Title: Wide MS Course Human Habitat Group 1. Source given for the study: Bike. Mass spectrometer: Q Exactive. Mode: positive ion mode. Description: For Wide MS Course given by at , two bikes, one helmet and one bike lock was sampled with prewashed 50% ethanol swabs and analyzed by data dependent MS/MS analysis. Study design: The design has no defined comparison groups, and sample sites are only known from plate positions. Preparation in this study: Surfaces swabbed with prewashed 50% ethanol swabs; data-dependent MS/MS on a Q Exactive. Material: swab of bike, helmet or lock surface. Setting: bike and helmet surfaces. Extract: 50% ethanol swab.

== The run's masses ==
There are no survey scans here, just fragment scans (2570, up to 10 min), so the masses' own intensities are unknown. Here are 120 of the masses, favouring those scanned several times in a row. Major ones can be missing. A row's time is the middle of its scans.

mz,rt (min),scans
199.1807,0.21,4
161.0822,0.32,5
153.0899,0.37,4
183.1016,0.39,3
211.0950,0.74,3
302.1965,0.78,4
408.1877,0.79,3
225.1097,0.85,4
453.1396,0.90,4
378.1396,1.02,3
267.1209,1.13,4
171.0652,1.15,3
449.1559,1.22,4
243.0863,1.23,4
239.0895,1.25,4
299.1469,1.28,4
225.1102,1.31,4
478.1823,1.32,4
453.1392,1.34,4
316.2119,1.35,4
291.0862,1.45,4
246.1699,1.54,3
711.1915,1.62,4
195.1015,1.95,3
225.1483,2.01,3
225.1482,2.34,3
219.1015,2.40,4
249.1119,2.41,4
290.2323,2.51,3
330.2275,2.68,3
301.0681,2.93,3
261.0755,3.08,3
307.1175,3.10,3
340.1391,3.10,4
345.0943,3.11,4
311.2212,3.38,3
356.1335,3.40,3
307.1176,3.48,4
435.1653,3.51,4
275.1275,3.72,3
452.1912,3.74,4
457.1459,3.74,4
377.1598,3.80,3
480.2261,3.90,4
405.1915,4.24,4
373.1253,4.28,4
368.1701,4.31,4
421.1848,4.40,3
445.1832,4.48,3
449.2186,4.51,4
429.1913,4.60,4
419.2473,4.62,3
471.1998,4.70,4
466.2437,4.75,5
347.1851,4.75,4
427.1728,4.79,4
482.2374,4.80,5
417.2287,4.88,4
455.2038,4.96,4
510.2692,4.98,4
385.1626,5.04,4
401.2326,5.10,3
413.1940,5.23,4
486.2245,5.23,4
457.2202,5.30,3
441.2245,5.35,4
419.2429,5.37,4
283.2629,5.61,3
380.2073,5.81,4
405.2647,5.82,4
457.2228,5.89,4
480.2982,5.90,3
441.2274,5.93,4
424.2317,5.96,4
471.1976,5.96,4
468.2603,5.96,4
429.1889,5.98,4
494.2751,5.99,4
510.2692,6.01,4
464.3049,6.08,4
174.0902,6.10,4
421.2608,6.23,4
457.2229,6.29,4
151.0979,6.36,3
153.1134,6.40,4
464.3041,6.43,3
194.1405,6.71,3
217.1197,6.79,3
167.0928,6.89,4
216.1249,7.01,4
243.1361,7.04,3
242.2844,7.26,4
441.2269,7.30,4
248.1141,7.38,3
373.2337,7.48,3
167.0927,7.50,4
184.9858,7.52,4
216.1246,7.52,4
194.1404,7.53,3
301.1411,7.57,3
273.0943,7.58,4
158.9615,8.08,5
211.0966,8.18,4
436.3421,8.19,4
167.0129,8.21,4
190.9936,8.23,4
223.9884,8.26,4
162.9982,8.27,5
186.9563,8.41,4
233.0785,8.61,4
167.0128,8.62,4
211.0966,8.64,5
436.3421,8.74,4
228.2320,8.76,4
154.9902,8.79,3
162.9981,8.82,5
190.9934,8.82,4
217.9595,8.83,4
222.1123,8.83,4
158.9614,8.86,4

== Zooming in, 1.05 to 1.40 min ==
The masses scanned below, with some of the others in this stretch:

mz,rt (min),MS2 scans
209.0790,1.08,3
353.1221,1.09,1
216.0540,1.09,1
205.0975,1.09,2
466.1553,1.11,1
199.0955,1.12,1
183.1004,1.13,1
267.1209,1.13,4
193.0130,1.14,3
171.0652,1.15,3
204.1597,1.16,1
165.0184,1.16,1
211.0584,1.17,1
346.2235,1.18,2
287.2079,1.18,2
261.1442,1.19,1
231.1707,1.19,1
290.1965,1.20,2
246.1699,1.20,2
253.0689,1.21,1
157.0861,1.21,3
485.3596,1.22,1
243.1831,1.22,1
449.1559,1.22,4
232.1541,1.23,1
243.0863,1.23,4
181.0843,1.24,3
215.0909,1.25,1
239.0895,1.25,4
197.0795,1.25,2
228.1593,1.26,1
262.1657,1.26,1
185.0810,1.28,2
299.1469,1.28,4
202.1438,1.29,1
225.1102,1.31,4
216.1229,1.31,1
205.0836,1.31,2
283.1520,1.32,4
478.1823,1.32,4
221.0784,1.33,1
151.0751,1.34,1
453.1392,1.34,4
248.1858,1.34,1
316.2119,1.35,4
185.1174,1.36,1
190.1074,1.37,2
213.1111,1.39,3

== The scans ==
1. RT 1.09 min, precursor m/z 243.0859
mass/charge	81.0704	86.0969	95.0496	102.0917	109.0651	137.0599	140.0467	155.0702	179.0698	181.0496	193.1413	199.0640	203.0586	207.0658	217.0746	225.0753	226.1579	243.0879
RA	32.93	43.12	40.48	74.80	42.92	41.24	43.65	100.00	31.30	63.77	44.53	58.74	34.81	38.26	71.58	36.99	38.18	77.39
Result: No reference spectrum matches. Formula: undetermined. Mass differences fit H2O to 225.0753, 2 H2O to 207.0658, CH2O2 + H2O to 179.0698. Fragments with one fitting formula: 155.0702 C8H11O3+, 109.0651 C7H9O+, 95.0496 C6H7O+, 81.0704 C6H9+.

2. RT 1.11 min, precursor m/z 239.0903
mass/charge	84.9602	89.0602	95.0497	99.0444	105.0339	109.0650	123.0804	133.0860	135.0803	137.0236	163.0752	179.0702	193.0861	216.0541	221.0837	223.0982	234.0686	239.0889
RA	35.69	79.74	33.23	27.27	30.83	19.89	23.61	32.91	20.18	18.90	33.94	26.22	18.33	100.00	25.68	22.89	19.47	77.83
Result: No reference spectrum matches. Formula: undetermined. Mass differences fit CH2O2 to 193.0861, C2H4O2 to 179.0702. Fragments with one fitting formula: 135.0803 C9H11O+, 133.0860 C6H13O3+, 109.0650 C7H9O+, 99.0444 C5H7O2+, 95.0497 C6H7O+, 89.0602 C4H9O2+. Often a marker: 133.0860 (polyethylene glycol unit), 89.0602 (polyethylene glycol unit); isomers are possible.

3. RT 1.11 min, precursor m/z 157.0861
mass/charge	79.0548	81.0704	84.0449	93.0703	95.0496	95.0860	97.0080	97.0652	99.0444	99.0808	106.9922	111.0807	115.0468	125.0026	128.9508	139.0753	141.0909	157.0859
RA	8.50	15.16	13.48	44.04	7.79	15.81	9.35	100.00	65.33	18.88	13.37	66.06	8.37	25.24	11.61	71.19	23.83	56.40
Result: Composition C8H13O3+; not identified further. This scan alone may not settle the call.
Assigned peaks: 79.0548 C6H7+; 81.0704 C6H9+; 93.0703 C7H9+; 95.0496 C6H7O+; 95.0860 C7H11+; 97.0652 C6H9O+; 99.0444 C5H7O2+; 99.0808 C6H11O+; 111.0807 C7H11O+; 139.0753 C8H11O2+; 157.0859 precursor

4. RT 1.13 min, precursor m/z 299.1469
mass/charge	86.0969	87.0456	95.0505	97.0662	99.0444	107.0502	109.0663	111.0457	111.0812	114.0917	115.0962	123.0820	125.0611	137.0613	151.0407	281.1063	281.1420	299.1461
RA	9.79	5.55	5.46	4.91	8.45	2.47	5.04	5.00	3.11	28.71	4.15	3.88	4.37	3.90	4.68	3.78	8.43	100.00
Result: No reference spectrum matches. Formula: undetermined. Fragments with one fitting formula: 114.0917 C6H12NO+, 111.0812 C7H11O+, 99.0444 C5H7O2+, 86.0969 C5H12N+. Often a marker: 86.0969 (leucine or isoleucine immonium); isomers are possible.

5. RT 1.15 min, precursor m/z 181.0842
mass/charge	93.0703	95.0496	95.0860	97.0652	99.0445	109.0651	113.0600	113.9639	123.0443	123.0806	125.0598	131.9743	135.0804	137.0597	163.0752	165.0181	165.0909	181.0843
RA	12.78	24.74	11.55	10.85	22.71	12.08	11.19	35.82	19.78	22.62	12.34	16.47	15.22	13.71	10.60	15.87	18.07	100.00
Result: Best ion formula, uncertain: C8H14NaO3+. The call may need more than this one scan.
Assigned peaks: 93.0703 C7H9+; 95.0496 C6H7O+; 95.0860 C7H11+; 97.0652 C6H9O+; 99.0445 C5H7O2+; 109.0651 C7H9O+; 113.0600 C6H9O2+; 125.0598 C7H9O2+; 181.0843 precursor

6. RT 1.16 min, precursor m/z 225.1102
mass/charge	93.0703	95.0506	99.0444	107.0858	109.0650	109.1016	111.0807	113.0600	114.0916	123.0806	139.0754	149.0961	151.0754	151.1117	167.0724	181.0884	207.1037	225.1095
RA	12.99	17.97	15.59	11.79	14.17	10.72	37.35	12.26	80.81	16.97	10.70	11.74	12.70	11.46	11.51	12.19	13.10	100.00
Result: Best ion formula, uncertain: C10H18NaO4+.
Assigned peaks: 93.0703 C7H9+; 99.0444 C5H7O2+; 107.0858 C8H11+; 109.0650 C7H9O+; 109.1016 C8H13+; 111.0807 C7H11O+; 113.0600 C6H9O2+; 139.0754 C8H11O2+; 149.0961 C10H13O+; 151.0754 C9H11O2+; 151.1117 C10H15O+; 225.1095 precursor
Possible structures for C10H18O4 [M+Na]+ (probability): Sebacic acid, O=C(O)CCCCCCCCC(=O)O 0.12; other 0.88

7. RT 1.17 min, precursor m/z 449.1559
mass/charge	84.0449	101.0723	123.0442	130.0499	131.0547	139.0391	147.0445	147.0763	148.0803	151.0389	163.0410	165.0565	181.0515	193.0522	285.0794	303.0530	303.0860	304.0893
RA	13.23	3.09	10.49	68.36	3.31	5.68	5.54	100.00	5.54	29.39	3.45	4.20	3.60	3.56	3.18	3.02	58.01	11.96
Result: Likely formula C21H24N2O9 ([M+H]+, ion C21H25N2O9+).
Assigned peaks: 84.0449 C4H6NO+; 123.0442 C7H7O2+; 130.0499 C5H8NO3+; 139.0391 C7H7O3+; 147.0445 C9H7O2+; 147.0763 C5H11N2O3+; 151.0389 C8H7O3+; 303.0860 C16H15O6+
Possible structures for C21H24N2O9 [M+H]+ (probability): NC(=O)CCC(NCc1c(O)cc(O)c2c1OC(c1ccc(O)c(O)c1)C(O)C2)C(=O)O (in silico) 0.15; other 0.85

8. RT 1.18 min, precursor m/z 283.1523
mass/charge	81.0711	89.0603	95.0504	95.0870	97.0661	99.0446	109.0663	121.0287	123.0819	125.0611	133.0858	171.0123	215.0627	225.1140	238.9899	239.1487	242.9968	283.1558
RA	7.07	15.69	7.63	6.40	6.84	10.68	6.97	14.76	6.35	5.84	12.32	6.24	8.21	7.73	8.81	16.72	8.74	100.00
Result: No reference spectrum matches. Formula: undetermined. Fragments with one fitting formula: 133.0858 C6H13O3+, 99.0446 C5H7O2+, 89.0603 C4H9O2+. Often a marker: 133.0858 (polyethylene glycol unit), 89.0603 (polyethylene glycol unit); isomers are possible.

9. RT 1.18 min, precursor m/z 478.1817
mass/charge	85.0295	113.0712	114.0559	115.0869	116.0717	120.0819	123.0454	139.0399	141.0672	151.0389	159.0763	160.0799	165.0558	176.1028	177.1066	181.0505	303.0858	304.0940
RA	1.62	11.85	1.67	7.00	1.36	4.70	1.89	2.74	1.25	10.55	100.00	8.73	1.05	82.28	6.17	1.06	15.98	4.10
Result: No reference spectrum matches. Formula: undetermined. Fragments with one fitting formula: 159.0763 C6H11N2O3+, 115.0869 C5H11N2O+, 113.0712 C5H9N2O+.

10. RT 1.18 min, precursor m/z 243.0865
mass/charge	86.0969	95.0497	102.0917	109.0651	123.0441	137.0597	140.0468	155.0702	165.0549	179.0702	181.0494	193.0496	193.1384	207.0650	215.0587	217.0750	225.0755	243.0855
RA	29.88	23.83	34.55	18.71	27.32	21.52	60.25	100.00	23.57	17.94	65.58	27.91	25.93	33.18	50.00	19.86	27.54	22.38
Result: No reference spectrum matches. Formula: undetermined. Mass differences fit H2O to 225.0755, 2 H2O to 207.0650, CH2O2 + H2O to 179.0702. Fragments with one fitting formula: 155.0702 C8H11O3+, 123.0441 C7H7O2+, 109.0651 C7H9O+, 95.0497 C6H7O+.

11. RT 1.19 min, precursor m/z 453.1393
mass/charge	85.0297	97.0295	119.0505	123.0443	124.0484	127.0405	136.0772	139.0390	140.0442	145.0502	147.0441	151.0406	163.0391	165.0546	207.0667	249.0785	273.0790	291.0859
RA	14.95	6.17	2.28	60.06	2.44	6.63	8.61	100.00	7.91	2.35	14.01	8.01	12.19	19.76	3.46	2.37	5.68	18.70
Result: Likely formula C21H24O11 ([M+H]+, ion C21H25O11+).
Assigned peaks: 123.0443 C7H7O2+; 139.0390 C7H7O3+; 147.0441 C9H7O2+; 163.0391 C9H7O3+; 165.0546 C9H9O3+; 291.0859 C15H15O6+
Possible structures for C21H24O11 [M+H]+ (probability): Catechin 7-O-glucopyranoside, OCC1OC(Oc2cc(O)c3c(c2)OC(c2ccc(O)c(O)c2)C(O)C3)C(O)C(O)C1O 0.50; Catechin-5-O-glucoside, OCC1OC(Oc2cc(O)cc3c2CC(O)C(c2ccc(O)c(O)c2)O3)C(O)C(O)C1O 0.17; Catechin 4'-O-glucopyranoside, OCC1OC(Oc2ccc(C3Oc4cc(O)cc(O)c4CC3O)cc2O)C(O)C(O)C1O 0.07; Catechin 3'-glucoside, OCC1OC(Oc2cc(C3Oc4cc(O)cc(O)c4CC3O)ccc2O)C(O)C(O)C1O 0.05; other 0.21

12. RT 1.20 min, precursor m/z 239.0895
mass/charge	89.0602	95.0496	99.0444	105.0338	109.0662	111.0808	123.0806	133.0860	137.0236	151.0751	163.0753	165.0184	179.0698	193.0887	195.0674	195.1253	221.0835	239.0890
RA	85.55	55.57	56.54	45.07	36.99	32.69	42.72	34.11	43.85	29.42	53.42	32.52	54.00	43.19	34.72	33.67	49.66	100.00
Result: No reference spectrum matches. Formula: undetermined. Fragments with one fitting formula: 133.0860 C6H13O3+, 111.0808 C7H11O+, 99.0444 C5H7O2+, 95.0496 C6H7O+, 89.0602 C4H9O2+. Often a marker: 133.0860 (polyethylene glycol unit), 89.0602 (polyethylene glycol unit); isomers are possible.

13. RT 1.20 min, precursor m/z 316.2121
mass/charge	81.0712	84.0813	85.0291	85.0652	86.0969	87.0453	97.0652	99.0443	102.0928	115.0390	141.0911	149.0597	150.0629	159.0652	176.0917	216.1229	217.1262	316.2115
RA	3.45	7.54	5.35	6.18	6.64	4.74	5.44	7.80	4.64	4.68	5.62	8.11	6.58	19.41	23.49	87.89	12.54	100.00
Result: [M+H]+ of C16H29NO5; best candidate, uncertain: COC(=O)CCC(=O)OCCN1C(C)(C)CC(O)CC1(C)C.
Assigned peaks: 84.0813 C5H10N+; 85.0291 C4H5O2+; 85.0652 C5H9O+; 86.0969 C5H12N+; 97.0652 C6H9O+; 99.0443 C5H7O2+; 115.0390 C5H7O3+; 141.0911 C8H13O2+; 149.0597 C9H9O2+; 159.0652 C7H11O4+; 176.0917 C7H14NO4+; 216.1229 C10H18NO4+; 316.2115 precursor
Possible structures for C16H29NO5 [M+H]+ (probability): COC(=O)CCC(=O)OCCN1C(C)(C)CC(O)CC1(C)C 0.62; C=C(CC(=O)OC)OOCCN1C(C)(C)CC(O)CC1(C)C 0.06; COC(=O)CCC(=O)OCCN1C(C)(C)CCC(O)C1(C)C 0.03; other 0.29

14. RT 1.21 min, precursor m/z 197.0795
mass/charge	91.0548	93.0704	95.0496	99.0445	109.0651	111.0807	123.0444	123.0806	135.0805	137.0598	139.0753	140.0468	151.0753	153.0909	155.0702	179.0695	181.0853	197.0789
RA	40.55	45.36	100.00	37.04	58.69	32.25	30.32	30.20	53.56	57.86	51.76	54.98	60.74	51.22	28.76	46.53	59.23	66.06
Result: Best ion formula, uncertain: C8H14NaO4+. This scan alone may not settle the call.
Assigned peaks: 91.0548 C7H7+; 93.0704 C7H9+; 95.0496 C6H7O+; 99.0445 C5H7O2+; 109.0651 C7H9O+; 111.0807 C7H11O+; 123.0444 C7H7O2+; 137.0598 C8H9O2+; 139.0753 C8H11O2+; 155.0702 C8H11O3+; 197.0789 precursor

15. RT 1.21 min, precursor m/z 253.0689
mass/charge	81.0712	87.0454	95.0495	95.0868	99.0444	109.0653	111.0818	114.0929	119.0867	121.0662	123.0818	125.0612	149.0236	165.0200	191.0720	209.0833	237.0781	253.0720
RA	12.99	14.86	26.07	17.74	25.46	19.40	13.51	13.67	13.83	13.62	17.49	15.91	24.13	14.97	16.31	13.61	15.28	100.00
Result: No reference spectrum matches. Formula: undetermined. Fragments with one fitting formula: 109.0653 C7H9O+, 99.0444 C5H7O2+, 95.0495 C6H7O+.

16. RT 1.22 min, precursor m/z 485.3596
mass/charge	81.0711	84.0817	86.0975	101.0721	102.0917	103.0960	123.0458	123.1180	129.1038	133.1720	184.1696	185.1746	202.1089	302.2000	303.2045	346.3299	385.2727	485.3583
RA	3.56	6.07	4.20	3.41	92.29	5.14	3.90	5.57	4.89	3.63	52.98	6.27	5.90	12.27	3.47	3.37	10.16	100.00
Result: [M+H]+ of C26H48N2O6; best candidate, uncertain: CC1(C)CC(OC(=O)CCC(=O)OC2CC(C)(C)N(CCO)C(C)(C)C2)CC(C)(C)N1CCO. This scan alone may not settle the call.
Assigned peaks: 84.0817 C5H10N+; 102.0917 C5H12NO+; 184.1696 C11H22NO+; 385.2727 C25H37O3+; 485.3583 precursor
Possible structures for C26H48N2O6 [M+H]+ (probability): CC1(C)CC(OC(=O)CCC(=O)OC2CC(C)(C)N(CCO)C(C)(C)C2)CC(C)(C)N1CCO 0.63; CCON1C(C)(C)CC(OC(=O)CCC(=O)OC2CC(C)(C)N(OCC)C(C)(C)C2)CC1(C)C 0.03; other 0.34

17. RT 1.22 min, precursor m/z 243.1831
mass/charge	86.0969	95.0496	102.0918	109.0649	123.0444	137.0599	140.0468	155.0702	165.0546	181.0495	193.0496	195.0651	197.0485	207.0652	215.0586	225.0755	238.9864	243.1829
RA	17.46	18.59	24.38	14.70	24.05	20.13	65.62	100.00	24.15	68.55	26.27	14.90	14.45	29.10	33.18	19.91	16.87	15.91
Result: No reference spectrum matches. Formula: undetermined. Fragments with one fitting formula: 102.0918 C5H12NO+, 86.0969 C5H12N+. Often a marker: 86.0969 (leucine or isoleucine immonium); isomers are possible.

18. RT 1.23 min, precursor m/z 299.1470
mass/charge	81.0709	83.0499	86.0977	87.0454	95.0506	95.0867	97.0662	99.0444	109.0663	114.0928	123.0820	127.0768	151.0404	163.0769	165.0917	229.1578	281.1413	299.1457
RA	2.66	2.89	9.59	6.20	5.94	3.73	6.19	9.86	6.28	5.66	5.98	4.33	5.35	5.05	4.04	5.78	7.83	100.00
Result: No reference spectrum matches. Formula: undetermined. Fragments with one fitting formula: 99.0444 C5H7O2+, 83.0499 C5H7O+.

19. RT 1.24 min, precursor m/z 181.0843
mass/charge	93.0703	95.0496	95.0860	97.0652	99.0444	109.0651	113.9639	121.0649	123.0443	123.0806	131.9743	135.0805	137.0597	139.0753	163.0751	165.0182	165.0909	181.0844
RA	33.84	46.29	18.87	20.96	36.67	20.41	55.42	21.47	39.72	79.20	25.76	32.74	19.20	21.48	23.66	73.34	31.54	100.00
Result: Best ion formula, uncertain: C8H14NaO3+. The call may need more than this one scan.
Assigned peaks: 93.0703 C7H9+; 95.0496 C6H7O+; 95.0860 C7H11+; 97.0652 C6H9O+; 99.0444 C5H7O2+; 109.0651 C7H9O+; 121.0649 C8H9O+; 139.0753 C8H11O2+; 181.0844 precursor

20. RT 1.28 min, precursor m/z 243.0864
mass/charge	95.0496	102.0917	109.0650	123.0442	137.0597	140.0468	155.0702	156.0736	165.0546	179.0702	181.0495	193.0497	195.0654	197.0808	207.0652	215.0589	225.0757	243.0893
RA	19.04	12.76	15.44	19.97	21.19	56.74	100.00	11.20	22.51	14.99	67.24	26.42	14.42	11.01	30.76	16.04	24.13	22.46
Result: Likely formula C11H14O6 ([M+H]+, ion C11H15O6+). Class: Organooxygen compounds.
Assigned peaks: 95.0496 C6H7O+; 109.0650 C7H9O+; 123.0442 C7H7O2+; 137.0597 C8H9O2+; 140.0468 C7H8O3+•; 155.0702 C8H11O3+; 165.0546 C9H9O3+; 179.0702 C10H11O3+; 181.0495 C9H9O4+; 193.0497 C10H9O4+; 195.0654 C10H11O4+; 197.0808 C10H13O4+; 207.0652 C11H11O4+; 225.0757 C11H13O5+
Possible structures for C11H14O6 [M+H]+ (probability): 2,3-dihydroxy-1-(4-hydroxy-3,5-dimethoxyphenyl)propan-1-one, COc1cc(C(=O)C(O)CO)cc(OC)c1O 0.48; methyl 2-hydroxy-2-(4-hydroxy-3,5-dimethoxyphenyl)acetate, COC(=O)C(O)c1cc(OC)c(O)c(OC)c1 0.04; other 0.48

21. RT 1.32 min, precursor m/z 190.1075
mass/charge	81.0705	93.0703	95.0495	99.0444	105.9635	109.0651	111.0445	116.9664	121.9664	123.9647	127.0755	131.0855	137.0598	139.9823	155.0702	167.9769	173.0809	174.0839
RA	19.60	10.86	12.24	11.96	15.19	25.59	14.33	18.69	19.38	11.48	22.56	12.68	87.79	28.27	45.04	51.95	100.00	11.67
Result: Likely formula C8H12O4 ([M+NH4]+, ion C8H16NO4+).
Assigned peaks: 81.0705 C6H9+; 93.0703 C7H9+; 95.0495 C6H7O+; 99.0444 C5H7O2+; 109.0651 C7H9O+; 111.0445 C6H7O2+; 127.0755 C7H11O2+; 137.0598 C8H9O2+; 155.0702 C8H11O3+; 173.0809 C8H13O4+

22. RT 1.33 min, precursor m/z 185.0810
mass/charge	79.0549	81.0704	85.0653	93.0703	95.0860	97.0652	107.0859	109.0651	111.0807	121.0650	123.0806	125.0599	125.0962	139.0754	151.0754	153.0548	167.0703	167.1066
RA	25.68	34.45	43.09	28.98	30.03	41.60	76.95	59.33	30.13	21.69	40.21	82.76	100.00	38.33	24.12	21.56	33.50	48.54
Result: Composition C9H13O4+; not identified further.
Assigned peaks: 79.0549 C6H7+; 81.0704 C6H9+; 85.0653 C5H9O+; 93.0703 C7H9+; 95.0860 C7H11+; 97.0652 C6H9O+; 107.0859 C8H11+; 109.0651 C7H9O+; 111.0807 C7H11O+; 121.0650 C8H9O+; 125.0599 C7H9O2+; 139.0754 C8H11O2+; 153.0548 C8H9O3+; 167.0703 C9H11O3+

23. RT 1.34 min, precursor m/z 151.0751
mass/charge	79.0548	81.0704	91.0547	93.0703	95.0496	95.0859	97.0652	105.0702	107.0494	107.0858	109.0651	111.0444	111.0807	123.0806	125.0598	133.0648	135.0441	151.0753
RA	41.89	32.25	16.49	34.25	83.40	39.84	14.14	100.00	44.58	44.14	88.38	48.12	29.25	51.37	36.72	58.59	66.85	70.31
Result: Composition C9H11O2+; not identified further.
Assigned peaks: 79.0548 C6H7+; 81.0704 C6H9+; 91.0547 C7H7+; 93.0703 C7H9+; 95.0496 C6H7O+; 95.0859 C7H11+; 97.0652 C6H9O+; 105.0702 C8H9+; 107.0494 C7H7O+; 107.0858 C8H11+; 109.0651 C7H9O+; 111.0444 C6H7O2+; 125.0598 C7H9O2+; 133.0648 C9H9O+; 135.0441 C8H7O2+; 151.0753 precursor

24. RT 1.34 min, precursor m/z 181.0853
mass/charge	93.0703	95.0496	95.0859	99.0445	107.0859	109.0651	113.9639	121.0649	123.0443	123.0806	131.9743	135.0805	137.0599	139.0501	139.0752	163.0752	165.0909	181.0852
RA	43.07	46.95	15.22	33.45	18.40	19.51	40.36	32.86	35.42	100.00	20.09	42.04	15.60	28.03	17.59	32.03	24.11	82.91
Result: Composition C10H13O3+; not identified further.
Assigned peaks: 93.0703 C7H9+; 95.0496 C6H7O+; 95.0859 C7H11+; 99.0445 C5H7O2+; 107.0859 C8H11+; 109.0651 C7H9O+; 121.0649 C8H9O+; 123.0443 C7H7O2+; 135.0805 C9H11O+; 137.0599 C8H9O2+; 139.0752 C8H11O2+; 163.0752 C10H11O2+; 181.0852 precursor

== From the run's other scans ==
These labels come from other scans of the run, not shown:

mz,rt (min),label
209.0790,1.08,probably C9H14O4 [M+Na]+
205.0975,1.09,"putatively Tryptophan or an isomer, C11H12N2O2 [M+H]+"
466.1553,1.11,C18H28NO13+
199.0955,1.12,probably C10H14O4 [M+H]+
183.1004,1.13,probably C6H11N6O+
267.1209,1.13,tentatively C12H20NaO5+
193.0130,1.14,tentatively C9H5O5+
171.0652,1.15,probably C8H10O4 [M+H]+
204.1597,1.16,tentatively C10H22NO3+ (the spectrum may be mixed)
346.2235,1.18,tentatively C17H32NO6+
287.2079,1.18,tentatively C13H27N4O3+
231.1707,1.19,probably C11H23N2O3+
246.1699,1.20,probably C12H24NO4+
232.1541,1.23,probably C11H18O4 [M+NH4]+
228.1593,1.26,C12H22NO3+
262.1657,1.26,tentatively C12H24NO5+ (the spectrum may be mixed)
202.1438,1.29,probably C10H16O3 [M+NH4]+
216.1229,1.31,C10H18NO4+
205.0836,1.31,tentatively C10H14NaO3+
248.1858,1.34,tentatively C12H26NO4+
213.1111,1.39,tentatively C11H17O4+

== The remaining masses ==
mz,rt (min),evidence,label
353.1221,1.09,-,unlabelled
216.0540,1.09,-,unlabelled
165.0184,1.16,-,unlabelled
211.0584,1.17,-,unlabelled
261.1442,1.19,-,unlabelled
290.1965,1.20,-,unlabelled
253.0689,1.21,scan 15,unlabelled
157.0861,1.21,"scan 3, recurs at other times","probably C8H13O3+ (perhaps background, or a peak's tail)"
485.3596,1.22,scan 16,"tentatively CC1(C)CC(OC(=O)CCC(=O)OC2CC(C)(C)N(CCO)C(C)(C)C2)CC(C)(C)N1CCO, C26H48N2O6 [M+H]+, usually a lab contaminant"
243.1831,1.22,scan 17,unlabelled
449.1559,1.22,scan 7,probably C21H24N2O9 [M+H]+
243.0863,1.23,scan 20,probably C11H14O6 [M+H]+
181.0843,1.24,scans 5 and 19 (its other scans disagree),tentatively C8H14NaO3+
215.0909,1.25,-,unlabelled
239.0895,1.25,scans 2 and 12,unlabelled
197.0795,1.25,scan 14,tentatively C8H14NaO4+
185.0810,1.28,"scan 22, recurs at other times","C9H13O4+ (perhaps background, or a peak's tail)"
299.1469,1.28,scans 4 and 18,unlabelled
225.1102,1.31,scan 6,tentatively C10H18NaO4+
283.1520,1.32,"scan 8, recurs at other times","unlabelled (perhaps background, or a peak's tail)"
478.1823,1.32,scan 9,unlabelled
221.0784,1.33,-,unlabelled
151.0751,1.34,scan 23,C9H11O2+
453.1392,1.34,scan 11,probably C21H24O11 [M+H]+
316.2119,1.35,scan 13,"tentatively COC(=O)CCC(=O)OCCN1C(C)(C)CC(O)CC1(C)C, C16H29NO5 [M+H]+, usually a lab contaminant"
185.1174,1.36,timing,probably [M+H]+ of the molecule that gives 202.1438 (C10H16O3)
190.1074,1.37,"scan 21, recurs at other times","probably C8H12O4 [M+NH4]+ (perhaps background, or a peak's tail)"

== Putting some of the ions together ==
- At 1.29 min, 2 masses probably come from one molecule, C10H16O3: 202.1438 [M+NH4]+ and 185.1174 [M+H]+.